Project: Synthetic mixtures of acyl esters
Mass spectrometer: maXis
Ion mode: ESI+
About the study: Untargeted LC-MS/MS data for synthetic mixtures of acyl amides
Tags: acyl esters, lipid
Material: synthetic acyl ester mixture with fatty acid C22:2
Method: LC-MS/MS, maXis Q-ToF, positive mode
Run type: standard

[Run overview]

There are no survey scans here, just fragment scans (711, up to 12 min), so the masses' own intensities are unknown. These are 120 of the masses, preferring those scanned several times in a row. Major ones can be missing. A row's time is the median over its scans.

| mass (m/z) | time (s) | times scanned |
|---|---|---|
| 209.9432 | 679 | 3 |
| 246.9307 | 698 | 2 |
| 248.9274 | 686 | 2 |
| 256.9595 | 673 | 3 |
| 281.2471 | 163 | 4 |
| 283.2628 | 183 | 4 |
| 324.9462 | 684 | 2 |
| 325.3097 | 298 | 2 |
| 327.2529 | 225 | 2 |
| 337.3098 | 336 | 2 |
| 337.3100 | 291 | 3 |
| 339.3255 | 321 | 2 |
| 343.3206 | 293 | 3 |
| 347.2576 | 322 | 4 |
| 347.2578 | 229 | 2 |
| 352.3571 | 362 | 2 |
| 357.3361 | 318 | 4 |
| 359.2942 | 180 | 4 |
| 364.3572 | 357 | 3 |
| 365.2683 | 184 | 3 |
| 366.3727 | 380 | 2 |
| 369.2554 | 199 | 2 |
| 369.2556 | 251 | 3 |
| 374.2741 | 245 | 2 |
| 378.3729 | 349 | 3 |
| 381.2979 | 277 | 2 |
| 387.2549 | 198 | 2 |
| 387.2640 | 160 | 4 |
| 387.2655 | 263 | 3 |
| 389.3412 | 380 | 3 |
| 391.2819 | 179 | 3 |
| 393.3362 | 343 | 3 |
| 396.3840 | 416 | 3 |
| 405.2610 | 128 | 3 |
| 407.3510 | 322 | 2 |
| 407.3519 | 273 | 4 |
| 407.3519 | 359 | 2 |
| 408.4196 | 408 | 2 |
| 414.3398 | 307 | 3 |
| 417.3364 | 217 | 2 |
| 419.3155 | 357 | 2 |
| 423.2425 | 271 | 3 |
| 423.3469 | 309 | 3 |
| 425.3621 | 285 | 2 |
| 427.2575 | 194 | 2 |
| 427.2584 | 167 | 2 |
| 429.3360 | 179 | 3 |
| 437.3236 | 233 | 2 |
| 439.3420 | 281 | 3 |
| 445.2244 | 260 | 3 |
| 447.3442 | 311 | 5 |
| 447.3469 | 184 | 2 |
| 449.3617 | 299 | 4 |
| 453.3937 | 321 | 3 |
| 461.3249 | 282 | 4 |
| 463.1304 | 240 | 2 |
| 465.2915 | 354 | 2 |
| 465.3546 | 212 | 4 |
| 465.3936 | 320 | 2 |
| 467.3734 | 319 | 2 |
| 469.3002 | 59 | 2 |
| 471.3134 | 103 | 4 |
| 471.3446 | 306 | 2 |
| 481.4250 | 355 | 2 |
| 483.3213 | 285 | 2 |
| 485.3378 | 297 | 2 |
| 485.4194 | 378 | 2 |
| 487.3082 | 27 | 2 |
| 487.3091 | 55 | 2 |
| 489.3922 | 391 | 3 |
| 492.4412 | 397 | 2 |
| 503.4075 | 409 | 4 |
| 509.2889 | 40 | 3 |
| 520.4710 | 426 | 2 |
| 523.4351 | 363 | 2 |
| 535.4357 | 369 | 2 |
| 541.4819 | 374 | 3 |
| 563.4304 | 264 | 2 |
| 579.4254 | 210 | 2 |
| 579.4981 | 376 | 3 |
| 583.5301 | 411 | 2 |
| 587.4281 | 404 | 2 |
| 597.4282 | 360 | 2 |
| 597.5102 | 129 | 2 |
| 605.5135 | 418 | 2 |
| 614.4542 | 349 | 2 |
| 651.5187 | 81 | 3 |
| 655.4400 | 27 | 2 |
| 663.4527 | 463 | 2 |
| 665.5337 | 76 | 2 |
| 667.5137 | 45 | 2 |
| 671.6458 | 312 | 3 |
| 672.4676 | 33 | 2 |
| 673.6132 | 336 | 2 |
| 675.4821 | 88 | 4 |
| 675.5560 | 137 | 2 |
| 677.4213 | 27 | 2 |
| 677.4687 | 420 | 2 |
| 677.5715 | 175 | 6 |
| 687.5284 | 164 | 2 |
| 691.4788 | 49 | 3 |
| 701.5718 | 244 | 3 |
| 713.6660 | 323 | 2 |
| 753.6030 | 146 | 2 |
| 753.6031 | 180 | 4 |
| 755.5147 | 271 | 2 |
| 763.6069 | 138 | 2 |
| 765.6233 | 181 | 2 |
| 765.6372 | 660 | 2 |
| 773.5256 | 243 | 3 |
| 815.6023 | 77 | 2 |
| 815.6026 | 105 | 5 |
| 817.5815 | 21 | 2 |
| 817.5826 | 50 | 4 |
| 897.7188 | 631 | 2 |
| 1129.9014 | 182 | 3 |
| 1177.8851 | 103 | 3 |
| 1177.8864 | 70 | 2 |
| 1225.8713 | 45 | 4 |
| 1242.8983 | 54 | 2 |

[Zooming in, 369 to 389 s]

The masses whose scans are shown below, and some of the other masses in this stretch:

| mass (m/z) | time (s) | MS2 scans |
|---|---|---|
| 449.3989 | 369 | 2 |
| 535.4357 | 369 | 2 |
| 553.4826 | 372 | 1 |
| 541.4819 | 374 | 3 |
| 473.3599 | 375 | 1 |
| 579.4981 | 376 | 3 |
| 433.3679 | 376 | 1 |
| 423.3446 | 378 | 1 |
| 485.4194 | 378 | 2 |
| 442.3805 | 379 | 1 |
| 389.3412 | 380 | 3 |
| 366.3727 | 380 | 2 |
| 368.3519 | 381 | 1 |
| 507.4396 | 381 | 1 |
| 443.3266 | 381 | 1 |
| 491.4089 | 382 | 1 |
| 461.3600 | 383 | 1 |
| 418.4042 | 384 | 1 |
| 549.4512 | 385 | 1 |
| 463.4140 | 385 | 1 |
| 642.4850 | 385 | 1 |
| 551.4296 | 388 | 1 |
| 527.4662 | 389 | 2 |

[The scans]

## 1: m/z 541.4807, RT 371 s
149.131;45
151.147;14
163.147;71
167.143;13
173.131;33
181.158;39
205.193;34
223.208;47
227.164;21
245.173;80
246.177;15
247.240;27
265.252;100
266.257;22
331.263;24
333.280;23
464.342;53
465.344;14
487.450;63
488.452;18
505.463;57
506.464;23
Tentative composition C33H65O5+. Estimated probability 0.64.
Peaks:
- 151.147: C11H19+
- 167.143: C11H19O+
- 181.158: C12H21O+
- 227.164: C13H23O3+
- 245.173: C13H25O4+
- 247.240: C18H31+
- 265.252: C18H33O+
- 487.450: C33H59O2+ (loss of 3 H2O)
- 505.463: C33H61O3+ (loss of 2 H2O)

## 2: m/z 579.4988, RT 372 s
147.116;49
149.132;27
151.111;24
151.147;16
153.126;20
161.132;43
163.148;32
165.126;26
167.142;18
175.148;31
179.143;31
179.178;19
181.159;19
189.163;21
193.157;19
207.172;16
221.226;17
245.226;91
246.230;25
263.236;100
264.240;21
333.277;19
Tentatively CCCCCCC(O)CC=CCCCCCCCC(=O)OC(CC=CCCCCCCCC(=O)O)CCCCCC or a related isomer (C36H66O5, [M+H]+). Estimated probability 0.52.
Peaks:
- 151.147: C11H19+
- 165.126: C11H17O+
- 167.142: C11H19O+
- 179.143: C12H19O+
- 181.159: C12H21O+
- 189.163: C14H21+
- 221.226: C16H29+
- 245.226: C18H29+
- 263.236: C18H31O+
Structure candidates for C36H66O5 [M+H]+, most likely first:
- CCCCCCC(O)CC=CCCCCCCCC(=O)OC(CC=CCCCCCCCC(=O)O)CCCCCC, p=10%
- CCCCCCC(CC=CCCCCCCCC(=O)O)OC(CC=CCCCCCCCC(=O)O)CCCCCC, p=7%
- CCCCCC=CCC(CCCCCCCCC(=O)O)OC(CC=CCCCCC)CCCCCCCCC(=O)O, p=5%
- 10-[(Z)-10-hydroxyoctadec-12-enoyl]oxyoctadec-12-enoic acid, CCCCCC=CCC(O)CCCCCCCCC(=O)OC(CC=CCCCCC)CCCCCCCCC(=O)O, p=4%
- CCCCCC=CCCC(CCCCCCCC(=O)O)OC(CCC=CCCCCC)CCCCCCCC(=O)O, p=3%
- not listed, p=71%

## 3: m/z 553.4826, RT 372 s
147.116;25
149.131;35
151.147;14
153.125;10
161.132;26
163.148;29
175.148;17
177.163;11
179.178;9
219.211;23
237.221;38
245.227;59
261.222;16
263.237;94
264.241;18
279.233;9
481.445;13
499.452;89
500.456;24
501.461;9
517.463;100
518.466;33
Ion C34H65O5+, likely [M+H]+ of C34H64O5; structure open. Estimated probability 0.89.
Peaks:
- 151.147: C11H19+
- 219.211: C16H27+
- 237.221: C16H29O+
- 245.227: C18H29+
- 261.222: C18H29O+
- 263.237: C18H31O+
- 499.452: C34H59O2+ (loss of 3 H2O)
- 517.463: C34H61O3+ (loss of 2 H2O)

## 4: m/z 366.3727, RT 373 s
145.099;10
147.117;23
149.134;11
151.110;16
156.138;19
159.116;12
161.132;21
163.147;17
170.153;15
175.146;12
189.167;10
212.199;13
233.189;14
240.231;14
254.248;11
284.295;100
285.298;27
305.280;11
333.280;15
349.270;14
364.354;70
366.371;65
Tentative composition C24H48NO+.

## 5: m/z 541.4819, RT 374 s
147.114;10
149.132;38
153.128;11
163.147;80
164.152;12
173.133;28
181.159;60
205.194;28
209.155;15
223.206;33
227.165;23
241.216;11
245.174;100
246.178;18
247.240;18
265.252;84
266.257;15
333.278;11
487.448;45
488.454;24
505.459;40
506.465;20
Tentative composition C33H65O5+. Estimated probability 0.64.
Peaks:
- 173.133: C13H17+
- 181.159: C12H21O+
- 205.194: C15H25+
- 223.206: C15H27O+
- 227.165: C13H23O3+
- 241.216: C15H29O2+
- 245.174: C13H25O4+
- 265.252: C18H33O+
- 487.448: C33H59O2+ (loss of 3 H2O)
- 505.459: C33H61O3+ (loss of 2 H2O)

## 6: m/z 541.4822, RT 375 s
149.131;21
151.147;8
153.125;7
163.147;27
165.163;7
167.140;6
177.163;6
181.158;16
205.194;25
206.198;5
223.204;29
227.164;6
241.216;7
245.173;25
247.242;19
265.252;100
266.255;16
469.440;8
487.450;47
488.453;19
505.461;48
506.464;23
Ion C33H65O5+, likely [M+H]+ of C33H64O5; structure open. Estimated probability 0.98.
Peaks:
- 151.147: C11H19+
- 165.163: C12H21+
- 181.158: C12H21O+
- 205.194: C15H25+
- 227.164: C13H23O3+
- 241.216: C15H29O2+
- 245.173: C13H25O4+
- 247.242: C18H31+
- 265.252: C18H33O+
- 469.440: C33H57O+
- 487.450: C33H59O2+ (loss of 3 H2O)
- 505.461: C33H61O3+ (loss of 2 H2O)

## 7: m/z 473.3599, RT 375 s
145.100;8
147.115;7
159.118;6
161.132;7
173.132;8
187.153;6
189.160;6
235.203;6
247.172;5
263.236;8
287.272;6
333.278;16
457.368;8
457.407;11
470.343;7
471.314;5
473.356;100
Tentative composition C28H50NaO4+. Estimated probability 0.61.
Peaks:
- 173.132: C13H17+
- 235.203: C14H28NaO+
- 263.236: C18H31O+
- 473.356: precursor

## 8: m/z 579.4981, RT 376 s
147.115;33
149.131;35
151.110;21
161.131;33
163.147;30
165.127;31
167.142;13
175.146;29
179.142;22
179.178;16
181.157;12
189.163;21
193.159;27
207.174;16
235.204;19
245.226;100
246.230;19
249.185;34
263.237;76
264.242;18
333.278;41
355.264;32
Tentatively CCCCCCC(O)CC=CCCCCCCCC(=O)OC(CC=CCCCCCCCC(=O)O)CCCCCC or a related isomer (C36H66O5, [M+H]+). Estimated probability 0.52.
Peaks:
- 165.127: C11H17O+
- 167.142: C11H19O+
- 179.142: C12H19O+
- 179.178: C13H23+
- 189.163: C14H21+
- 193.159: C13H21O+
- 207.174: C14H23O+
- 235.204: C16H27O+
- 245.226: C18H29+
- 249.185: C16H25O2+
- 263.237: C18H31O+
Structure candidates for C36H66O5 [M+H]+, most likely first:
- CCCCCCC(O)CC=CCCCCCCCC(=O)OC(CC=CCCCCCCCC(=O)O)CCCCCC, p=10%
- CCCCCCC(CC=CCCCCCCCC(=O)O)OC(CC=CCCCCCCCC(=O)O)CCCCCC, p=7%
- CCCCCC=CCC(CCCCCCCCC(=O)O)OC(CC=CCCCCC)CCCCCCCCC(=O)O, p=5%
- 10-[(Z)-10-hydroxyoctadec-12-enoyl]oxyoctadec-12-enoic acid, CCCCCC=CCC(O)CCCCCCCCC(=O)OC(CC=CCCCCC)CCCCCCCCC(=O)O, p=4%
- CCCCCC=CCCC(CCCCCCCC(=O)O)OC(CCC=CCCCCC)CCCCCCCC(=O)O, p=3%
- not listed, p=71%

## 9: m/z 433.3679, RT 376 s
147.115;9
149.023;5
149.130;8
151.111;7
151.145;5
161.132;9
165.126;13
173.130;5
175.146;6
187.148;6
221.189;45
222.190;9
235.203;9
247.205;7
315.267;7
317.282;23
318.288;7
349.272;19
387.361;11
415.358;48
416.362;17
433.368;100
Ion C28H49O3+, likely [M+H]+ of C28H48O3; structure open. Estimated probability 0.84.
Peaks:
- 165.126: C11H17O+
- 187.148: C14H19+
- 221.189: C15H25O+
- 247.205: C17H27O+
- 315.267: C22H35O+
- 317.282: C22H37O+
- 349.272: C22H37O3+ (loss of C6H12)
- 387.361: C27H47O+ (loss of CH2O2)
- 415.358: C28H47O2+ (loss of H2O)
- 433.368: precursor
Structure candidates for C28H48O3 [M+H]+, most likely first:
- CC(C)CCCC(C)C1CCC2C3CCC4CC(OC(=O)O)CCC4(C)C3CCC12C, p=6%
- 12-[(1Z,3Z)-hexadeca-1,3-dienoxy]dodeca-9,11-dienoic acid, CCCCCCCCCCCCC=CC=COC=CC=CCCCCCCCC(=O)O, p=4%
- not listed, p=90%

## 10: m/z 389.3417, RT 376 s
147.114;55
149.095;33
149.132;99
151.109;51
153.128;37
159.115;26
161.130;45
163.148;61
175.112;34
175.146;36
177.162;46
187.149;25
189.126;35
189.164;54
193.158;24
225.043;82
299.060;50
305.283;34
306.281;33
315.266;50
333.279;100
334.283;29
Tentative composition C26H45O2+. Much of the strong signal is not assigned to this ion.

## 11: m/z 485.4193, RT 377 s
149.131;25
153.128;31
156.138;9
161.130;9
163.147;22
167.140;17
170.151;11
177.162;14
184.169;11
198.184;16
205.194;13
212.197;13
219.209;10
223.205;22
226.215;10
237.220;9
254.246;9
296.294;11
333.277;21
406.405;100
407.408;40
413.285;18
Tentative composition C29H57O5+. This scan alone may not settle the call.

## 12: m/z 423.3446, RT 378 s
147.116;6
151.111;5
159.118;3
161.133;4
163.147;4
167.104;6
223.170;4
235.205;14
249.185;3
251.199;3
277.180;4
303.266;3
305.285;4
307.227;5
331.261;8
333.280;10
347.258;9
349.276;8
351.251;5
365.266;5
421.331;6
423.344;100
Not annotated.

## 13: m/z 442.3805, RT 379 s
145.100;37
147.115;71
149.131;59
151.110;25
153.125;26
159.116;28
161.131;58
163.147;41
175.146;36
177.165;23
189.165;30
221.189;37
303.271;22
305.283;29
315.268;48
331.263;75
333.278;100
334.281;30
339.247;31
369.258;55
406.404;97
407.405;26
Losses from the precursor: HCl to 406.404. Small ions: 159.116 C12H15+.

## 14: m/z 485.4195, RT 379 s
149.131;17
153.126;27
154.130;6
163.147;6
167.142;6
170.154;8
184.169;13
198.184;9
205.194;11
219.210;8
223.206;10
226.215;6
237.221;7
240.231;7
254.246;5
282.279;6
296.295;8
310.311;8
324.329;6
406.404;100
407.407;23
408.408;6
Tentative composition C29H57O5+. This scan alone may not settle the call.

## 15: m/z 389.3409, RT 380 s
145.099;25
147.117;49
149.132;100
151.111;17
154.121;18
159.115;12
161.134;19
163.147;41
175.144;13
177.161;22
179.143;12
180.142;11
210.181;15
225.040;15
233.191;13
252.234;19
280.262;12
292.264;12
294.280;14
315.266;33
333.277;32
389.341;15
Tentative composition C26H45O2+.

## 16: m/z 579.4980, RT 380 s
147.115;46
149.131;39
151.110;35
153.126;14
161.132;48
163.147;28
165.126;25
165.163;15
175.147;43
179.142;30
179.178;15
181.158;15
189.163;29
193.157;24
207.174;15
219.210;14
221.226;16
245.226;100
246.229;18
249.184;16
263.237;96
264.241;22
Tentatively CCCCCCC(O)CC=CCCCCCCCC(=O)OC(CC=CCCCCCCCC(=O)O)CCCCCC or a related isomer (C36H66O5, [M+H]+). Estimated probability 0.52.
Peaks:
- 165.126: C11H17O+
- 165.163: C12H21+
- 179.142: C12H19O+
- 181.158: C12H21O+
- 189.163: C14H21+
- 207.174: C14H23O+
- 219.210: C16H27+
- 221.226: C16H29+
- 245.226: C18H29+
- 249.184: C16H25O2+
- 263.237: C18H31O+
Structure candidates for C36H66O5 [M+H]+, most likely first:
- CCCCCCC(O)CC=CCCCCCCCC(=O)OC(CC=CCCCCCCCC(=O)O)CCCCCC, p=10%
- CCCCCCC(CC=CCCCCCCCC(=O)O)OC(CC=CCCCCCCCC(=O)O)CCCCCC, p=7%
- CCCCCC=CCC(CCCCCCCCC(=O)O)OC(CC=CCCCCC)CCCCCCCCC(=O)O, p=5%
- 10-[(Z)-10-hydroxyoctadec-12-enoyl]oxyoctadec-12-enoic acid, CCCCCC=CCC(O)CCCCCCCCC(=O)OC(CC=CCCCCC)CCCCCCCCC(=O)O, p=4%
- CCCCCC=CCCC(CCCCCCCC(=O)O)OC(CCC=CCCCCC)CCCCCCCC(=O)O, p=3%
- not listed, p=71%

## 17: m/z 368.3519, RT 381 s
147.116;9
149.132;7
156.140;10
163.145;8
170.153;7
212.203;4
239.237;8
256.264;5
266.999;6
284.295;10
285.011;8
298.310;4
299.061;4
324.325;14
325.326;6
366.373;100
Tentative composition C23H46NO2+. Much of the strong signal is not assigned to this ion.

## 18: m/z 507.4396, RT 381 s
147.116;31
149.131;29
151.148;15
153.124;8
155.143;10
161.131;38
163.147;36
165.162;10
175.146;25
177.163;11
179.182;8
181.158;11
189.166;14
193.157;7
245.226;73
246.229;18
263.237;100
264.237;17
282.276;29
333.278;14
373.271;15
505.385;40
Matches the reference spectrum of FA 22:2 ester of 3-hydroxydecanoic acid: C32H58O4, ion [M+H]+. Double-bond position and branching are not determined.
Peaks:
- 151.148: C11H19+
- 155.143: C10H19O+
- 181.158: C12H21O+
- 245.226: C18H29+
- 263.237: C18H31O+

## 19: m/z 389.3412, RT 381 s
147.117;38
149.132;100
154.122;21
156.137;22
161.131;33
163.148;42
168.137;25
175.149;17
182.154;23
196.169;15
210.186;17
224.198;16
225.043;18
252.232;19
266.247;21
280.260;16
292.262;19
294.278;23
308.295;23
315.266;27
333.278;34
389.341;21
Tentative composition C26H45O2+.

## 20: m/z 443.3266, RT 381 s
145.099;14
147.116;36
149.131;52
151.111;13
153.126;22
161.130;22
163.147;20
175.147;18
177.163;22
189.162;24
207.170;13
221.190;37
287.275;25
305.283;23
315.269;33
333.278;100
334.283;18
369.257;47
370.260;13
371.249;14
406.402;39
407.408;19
Not annotated.

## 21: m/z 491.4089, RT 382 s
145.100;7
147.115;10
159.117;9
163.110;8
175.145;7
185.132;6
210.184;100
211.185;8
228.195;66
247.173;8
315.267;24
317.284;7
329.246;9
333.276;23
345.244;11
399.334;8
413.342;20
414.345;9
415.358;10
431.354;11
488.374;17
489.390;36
Tentative composition C31H55O4+. This scan alone may not settle the call. Much of the strong signal is not assigned to this ion.

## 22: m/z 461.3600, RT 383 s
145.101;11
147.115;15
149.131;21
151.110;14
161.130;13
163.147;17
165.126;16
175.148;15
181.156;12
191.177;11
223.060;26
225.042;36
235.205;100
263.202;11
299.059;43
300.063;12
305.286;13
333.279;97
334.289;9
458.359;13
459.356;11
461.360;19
3-hydroxy octanoic acid-C19:1, CCCCCCCCC=CCCCCCCCCC(=O)OC(CCCCC)CC(=O)O or a close isomer (C27H50O4, [M+Na]+). Estimated probability 0.93. Likely class: Fatty Acyls. Another ion of the same compound would help confirm this.
Peaks:
- 181.156: C10H22NaO+
- 235.205: C16H27O+

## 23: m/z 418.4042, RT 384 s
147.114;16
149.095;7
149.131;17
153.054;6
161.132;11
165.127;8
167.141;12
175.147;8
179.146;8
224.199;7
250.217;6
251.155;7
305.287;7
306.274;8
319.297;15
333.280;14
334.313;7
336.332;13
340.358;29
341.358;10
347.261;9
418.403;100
Tentative composition C28H52NO+.

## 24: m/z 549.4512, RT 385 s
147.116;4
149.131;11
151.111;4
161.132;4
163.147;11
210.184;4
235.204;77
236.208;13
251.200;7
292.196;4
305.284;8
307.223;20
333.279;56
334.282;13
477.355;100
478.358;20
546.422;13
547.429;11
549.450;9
Tentative composition C34H61O5+. Estimated probability 0.81.
Peaks:
- 235.204: C16H27O+
- 251.200: C16H27O2+
- 305.284: C21H37O+
- 477.355: C29H49O5+ (loss of C5H12)
- 549.450: precursor
Structure candidates for C34H60O5 [M+H]+, most likely first:
- CCCC(=O)OC1CC2C3(C)CCC(O)C(C)(C)C3CCC2(C)C2(C)CCC(C(C)(O)CCCC(C)(C)O)C12, p=14%
- CCCC(=O)OC1CCC2(C)C(CCC3(C)C2CC(O)C2C(C(C)(O)CCCC(C)(C)O)CCC23C)C1(C)C, p=5%
- not listed, p=81%

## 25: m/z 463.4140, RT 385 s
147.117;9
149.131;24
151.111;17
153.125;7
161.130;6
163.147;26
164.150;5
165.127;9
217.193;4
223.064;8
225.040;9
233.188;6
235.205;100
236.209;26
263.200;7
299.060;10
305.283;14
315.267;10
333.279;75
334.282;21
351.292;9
Tentative composition C30H55O3+. Estimated probability 0.83.
Peaks:
- 165.127: C11H17O+
- 235.205: C16H27O+
- 263.200: C17H27O2+
- 305.283: C21H37O+

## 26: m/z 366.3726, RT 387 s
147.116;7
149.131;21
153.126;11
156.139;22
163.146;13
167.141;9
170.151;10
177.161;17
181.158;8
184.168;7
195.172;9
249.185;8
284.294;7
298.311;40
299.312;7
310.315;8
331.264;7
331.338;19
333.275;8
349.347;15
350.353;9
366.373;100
Tentative composition C24H48NO+. This scan alone may not settle the call.

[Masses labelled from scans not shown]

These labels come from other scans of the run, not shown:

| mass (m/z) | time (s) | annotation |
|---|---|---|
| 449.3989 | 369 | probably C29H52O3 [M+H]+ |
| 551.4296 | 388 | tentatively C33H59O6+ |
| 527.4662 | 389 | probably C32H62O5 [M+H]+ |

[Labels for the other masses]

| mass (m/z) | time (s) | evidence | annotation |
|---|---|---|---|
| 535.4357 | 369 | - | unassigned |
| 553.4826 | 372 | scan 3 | probably C34H64O5 [M+H]+ |
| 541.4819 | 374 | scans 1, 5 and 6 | probably C33H64O5 [M+H]+ |
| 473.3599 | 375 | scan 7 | tentatively C28H50NaO4+ |
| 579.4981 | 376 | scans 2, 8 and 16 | tentatively CCCCCCC(O)CC=CCCCCCCCC(=O)OC(CC=CCCCCCCCC(=O)O)CCCCCC or an isomer, C36H66O5 [M+H]+ |
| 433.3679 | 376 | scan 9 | probably C28H48O3 [M+H]+ |
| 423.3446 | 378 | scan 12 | unassigned |
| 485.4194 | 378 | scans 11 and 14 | tentatively C29H57O5+ |
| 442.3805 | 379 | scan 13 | unassigned |
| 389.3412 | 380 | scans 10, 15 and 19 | tentatively C26H45O2+ (the spectrum may be mixed) |
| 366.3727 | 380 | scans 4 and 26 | tentatively C24H48NO+ |
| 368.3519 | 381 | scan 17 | tentatively C23H46NO2+ (the spectrum may be mixed) |
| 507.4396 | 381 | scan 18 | putatively FA 22:2 ester of 3-hydroxydecanoic acid, C32H58O4 [M+H]+ |
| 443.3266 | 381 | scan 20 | unassigned |
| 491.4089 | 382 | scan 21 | tentatively C31H55O4+ (the spectrum may be mixed) |
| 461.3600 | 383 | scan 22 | likely 3-hydroxy octanoic acid-C19:1 or an isomer, C27H50O4 [M+Na]+ |
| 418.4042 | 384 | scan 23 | tentatively C28H52NO+ |
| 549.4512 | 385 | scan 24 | tentatively C34H61O5+ |
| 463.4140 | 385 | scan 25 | tentatively C30H55O3+ |
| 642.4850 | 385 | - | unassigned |